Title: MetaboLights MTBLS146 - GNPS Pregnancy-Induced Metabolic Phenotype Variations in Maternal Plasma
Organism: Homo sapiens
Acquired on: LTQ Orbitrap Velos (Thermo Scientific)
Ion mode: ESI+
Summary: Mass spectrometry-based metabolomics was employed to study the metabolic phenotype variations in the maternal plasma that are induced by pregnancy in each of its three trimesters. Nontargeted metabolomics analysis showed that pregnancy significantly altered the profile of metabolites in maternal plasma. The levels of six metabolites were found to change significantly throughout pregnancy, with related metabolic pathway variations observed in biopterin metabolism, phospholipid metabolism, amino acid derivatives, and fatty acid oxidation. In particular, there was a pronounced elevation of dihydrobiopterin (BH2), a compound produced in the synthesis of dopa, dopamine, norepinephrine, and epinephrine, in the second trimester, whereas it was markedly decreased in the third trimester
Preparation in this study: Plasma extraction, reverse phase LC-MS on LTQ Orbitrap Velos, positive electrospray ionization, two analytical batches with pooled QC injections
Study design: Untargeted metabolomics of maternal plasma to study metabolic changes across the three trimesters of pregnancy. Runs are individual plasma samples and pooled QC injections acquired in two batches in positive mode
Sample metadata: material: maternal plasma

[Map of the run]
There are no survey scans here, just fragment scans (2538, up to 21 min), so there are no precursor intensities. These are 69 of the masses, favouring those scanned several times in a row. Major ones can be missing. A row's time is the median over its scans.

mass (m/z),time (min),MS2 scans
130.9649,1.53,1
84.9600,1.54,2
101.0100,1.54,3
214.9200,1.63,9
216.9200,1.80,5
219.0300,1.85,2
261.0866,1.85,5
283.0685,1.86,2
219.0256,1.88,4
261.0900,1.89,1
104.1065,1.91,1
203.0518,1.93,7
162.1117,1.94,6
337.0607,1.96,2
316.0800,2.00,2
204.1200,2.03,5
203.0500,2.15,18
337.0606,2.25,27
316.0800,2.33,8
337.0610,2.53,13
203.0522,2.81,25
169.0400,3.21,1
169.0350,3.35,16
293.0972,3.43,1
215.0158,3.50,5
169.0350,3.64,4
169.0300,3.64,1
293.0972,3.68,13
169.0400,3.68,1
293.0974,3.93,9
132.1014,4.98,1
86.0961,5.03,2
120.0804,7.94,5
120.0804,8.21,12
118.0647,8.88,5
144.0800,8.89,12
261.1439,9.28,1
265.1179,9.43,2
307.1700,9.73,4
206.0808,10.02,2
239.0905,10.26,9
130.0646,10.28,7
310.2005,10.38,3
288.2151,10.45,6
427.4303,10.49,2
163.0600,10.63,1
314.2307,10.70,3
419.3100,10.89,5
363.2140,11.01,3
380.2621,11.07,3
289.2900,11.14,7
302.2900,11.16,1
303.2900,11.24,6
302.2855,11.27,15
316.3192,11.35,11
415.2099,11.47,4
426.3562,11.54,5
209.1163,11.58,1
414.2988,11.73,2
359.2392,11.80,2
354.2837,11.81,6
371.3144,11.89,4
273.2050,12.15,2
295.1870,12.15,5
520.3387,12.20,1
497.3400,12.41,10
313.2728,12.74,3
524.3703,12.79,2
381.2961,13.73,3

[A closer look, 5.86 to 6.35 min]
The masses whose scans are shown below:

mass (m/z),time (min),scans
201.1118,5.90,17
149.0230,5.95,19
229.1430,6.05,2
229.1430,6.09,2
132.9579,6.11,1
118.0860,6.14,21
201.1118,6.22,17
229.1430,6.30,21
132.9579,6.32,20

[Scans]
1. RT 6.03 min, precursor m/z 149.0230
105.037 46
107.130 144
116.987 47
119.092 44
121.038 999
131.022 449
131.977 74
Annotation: Best ion formula, uncertain: C8H5O3+. A better scan would help confirm this. Some main peaks are unassigned, so the spectrum may be mixed.

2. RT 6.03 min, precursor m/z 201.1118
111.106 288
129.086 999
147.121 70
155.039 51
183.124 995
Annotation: Best ion formula, uncertain: C10H17O4+. A better scan would help confirm this. Some main peaks are unassigned, so the spectrum may be mixed.

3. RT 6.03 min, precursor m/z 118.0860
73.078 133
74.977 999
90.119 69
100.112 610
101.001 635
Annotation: Best ion formula, uncertain: C5H12NO2+. Some main peaks are unassigned, so the spectrum may be mixed.

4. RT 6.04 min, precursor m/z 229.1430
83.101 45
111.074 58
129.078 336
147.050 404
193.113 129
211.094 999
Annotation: Best ion formula, uncertain: C12H21O4+. A better scan would help confirm this. Some main peaks are unassigned, so the spectrum may be mixed.

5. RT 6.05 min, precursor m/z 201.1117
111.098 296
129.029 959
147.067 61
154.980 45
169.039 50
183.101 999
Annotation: Best ion formula, uncertain: C10H17O4+. A better scan would help confirm this. Some main peaks are unassigned, so the spectrum may be mixed.

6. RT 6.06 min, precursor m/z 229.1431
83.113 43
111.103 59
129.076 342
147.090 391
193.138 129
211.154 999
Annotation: Composition C12H21O4+; not identified further. A better scan would help confirm this. Some main peaks are unassigned, so the spectrum may be mixed.

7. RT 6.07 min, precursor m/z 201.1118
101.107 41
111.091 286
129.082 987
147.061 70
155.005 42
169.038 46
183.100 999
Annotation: Best ion formula, uncertain: C10H17O4+. A better scan would help confirm this. Some main peaks are unassigned, so the spectrum may be mixed.

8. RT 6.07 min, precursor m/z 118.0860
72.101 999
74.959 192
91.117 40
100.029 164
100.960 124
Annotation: Best ion formula, uncertain: C5H12NO2+. Some main peaks are unassigned, so the spectrum may be mixed.

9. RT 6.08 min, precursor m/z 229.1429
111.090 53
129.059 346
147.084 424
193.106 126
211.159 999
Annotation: Best ion formula, uncertain: C12H21O4+. A better scan would help confirm this. Some main peaks are unassigned, so the spectrum may be mixed.

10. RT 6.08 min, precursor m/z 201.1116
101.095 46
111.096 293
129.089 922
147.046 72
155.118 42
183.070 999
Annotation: Best ion formula, uncertain: C10H17O4+. A better scan would help confirm this. Some main peaks are unassigned, so the spectrum may be mixed.

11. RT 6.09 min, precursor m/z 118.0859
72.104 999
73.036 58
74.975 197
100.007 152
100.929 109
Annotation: Best ion formula, uncertain: C5H12NO2+. Some main peaks are unassigned, so the spectrum may be mixed.

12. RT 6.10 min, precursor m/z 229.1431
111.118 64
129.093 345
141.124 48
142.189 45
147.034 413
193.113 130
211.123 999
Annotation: Best ion formula, uncertain: C12H21O4+. A better scan would help confirm this. Some main peaks are unassigned, so the spectrum may be mixed.

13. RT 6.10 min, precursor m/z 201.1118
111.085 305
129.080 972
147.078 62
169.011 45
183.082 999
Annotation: Best ion formula, uncertain: C10H17O4+. A better scan would help confirm this. Some main peaks are unassigned, so the spectrum may be mixed.

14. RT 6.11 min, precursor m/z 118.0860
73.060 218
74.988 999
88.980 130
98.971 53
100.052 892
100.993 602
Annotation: Best ion formula, uncertain: C5H12NO2+. Some main peaks are unassigned, so the spectrum may be mixed.

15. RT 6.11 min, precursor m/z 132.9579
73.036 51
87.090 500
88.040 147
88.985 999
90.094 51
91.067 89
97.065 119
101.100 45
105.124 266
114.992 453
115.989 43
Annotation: Likely inorganic or metal-containing ion. A better scan would help confirm this.

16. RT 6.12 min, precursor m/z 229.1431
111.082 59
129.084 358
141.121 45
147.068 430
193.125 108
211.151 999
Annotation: Composition C12H21O4+; not identified further. A better scan would help confirm this. Some main peaks are unassigned, so the spectrum may be mixed.

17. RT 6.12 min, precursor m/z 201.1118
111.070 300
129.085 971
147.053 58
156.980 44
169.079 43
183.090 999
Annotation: Best ion formula, uncertain: C10H17O4+. A better scan would help confirm this. Some main peaks are unassigned, so the spectrum may be mixed.

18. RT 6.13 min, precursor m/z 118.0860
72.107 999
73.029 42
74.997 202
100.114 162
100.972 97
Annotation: Best ion formula, uncertain: C5H12NO2+. Some main peaks are unassigned, so the spectrum may be mixed.

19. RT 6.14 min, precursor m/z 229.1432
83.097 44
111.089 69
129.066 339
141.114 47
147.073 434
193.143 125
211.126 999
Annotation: Best ion formula, uncertain: C12H21O4+. A better scan would help confirm this. Some main peaks are unassigned, so the spectrum may be mixed.

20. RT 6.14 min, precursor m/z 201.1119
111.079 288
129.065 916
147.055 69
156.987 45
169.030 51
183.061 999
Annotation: Best ion formula, uncertain: C10H17O4+. A better scan would help confirm this. Some main peaks are unassigned, so the spectrum may be mixed.

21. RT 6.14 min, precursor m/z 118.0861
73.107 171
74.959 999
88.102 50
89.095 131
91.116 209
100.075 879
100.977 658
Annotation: Best ion formula, uncertain: C5H12NO2+. Some main peaks are unassigned, so the spectrum may be mixed.

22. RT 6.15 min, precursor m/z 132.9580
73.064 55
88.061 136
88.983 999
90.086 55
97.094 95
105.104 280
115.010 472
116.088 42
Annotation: Likely inorganic or metal-containing ion. A better scan would help confirm this.

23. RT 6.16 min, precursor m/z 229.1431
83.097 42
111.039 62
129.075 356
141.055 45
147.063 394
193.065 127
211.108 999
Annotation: Composition C12H21O4+; not identified further. A better scan would help confirm this. Some main peaks are unassigned, so the spectrum may be mixed.

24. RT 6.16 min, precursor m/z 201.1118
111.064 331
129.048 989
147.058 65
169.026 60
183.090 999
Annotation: Best ion formula, uncertain: C10H17O4+. A better scan would help confirm this. Some main peaks are unassigned, so the spectrum may be mixed.

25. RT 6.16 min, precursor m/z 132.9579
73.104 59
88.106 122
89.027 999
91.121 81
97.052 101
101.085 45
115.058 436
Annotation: Likely inorganic or metal-containing ion. A better scan would help confirm this.

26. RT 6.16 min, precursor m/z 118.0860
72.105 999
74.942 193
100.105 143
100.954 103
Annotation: Best ion formula, uncertain: C5H12NO2+. Some main peaks are unassigned, so the spectrum may be mixed.

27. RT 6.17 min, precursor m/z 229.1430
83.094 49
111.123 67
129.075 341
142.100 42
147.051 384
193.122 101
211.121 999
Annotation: Composition C12H21O4+; not identified further. A better scan would help confirm this. Some main peaks are unassigned, so the spectrum may be mixed.

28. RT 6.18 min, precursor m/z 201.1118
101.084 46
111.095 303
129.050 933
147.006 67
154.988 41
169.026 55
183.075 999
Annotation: Best ion formula, uncertain: C10H17O4+. A better scan would help confirm this. Some main peaks are unassigned, so the spectrum may be mixed.

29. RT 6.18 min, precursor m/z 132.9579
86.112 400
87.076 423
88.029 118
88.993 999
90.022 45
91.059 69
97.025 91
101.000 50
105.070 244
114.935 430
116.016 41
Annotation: Likely inorganic or metal-containing ion. A better scan would help confirm this.

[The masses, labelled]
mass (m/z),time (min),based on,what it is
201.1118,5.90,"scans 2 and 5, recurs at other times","tentatively C10H17O4+ (the spectrum may be mixed) (perhaps background, or a peak's tail)"
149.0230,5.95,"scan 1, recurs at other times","tentatively C8H5O3+ (the spectrum may be mixed) (perhaps background, or a peak's tail)"
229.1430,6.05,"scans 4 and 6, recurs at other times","tentatively C12H21O4+ (the spectrum may be mixed) (perhaps background, or a peak's tail)"
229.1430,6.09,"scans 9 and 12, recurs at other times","tentatively C12H21O4+ (the spectrum may be mixed) (perhaps background, or a peak's tail)"
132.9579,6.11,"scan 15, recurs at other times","probably an inorganic or metal-containing ion (perhaps background, or a peak's tail)"
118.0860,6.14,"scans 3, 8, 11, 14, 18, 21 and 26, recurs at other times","tentatively C5H12NO2+ (the spectrum may be mixed) (perhaps background, or a peak's tail)"
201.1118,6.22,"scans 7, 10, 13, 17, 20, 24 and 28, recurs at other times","tentatively C10H17O4+ (the spectrum may be mixed) (perhaps background, or a peak's tail)"
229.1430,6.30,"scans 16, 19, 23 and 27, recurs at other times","probably C12H21O4+ (the spectrum may be mixed) (perhaps background, or a peak's tail)"
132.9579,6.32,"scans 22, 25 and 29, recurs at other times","probably an inorganic or metal-containing ion (perhaps background, or a peak's tail)"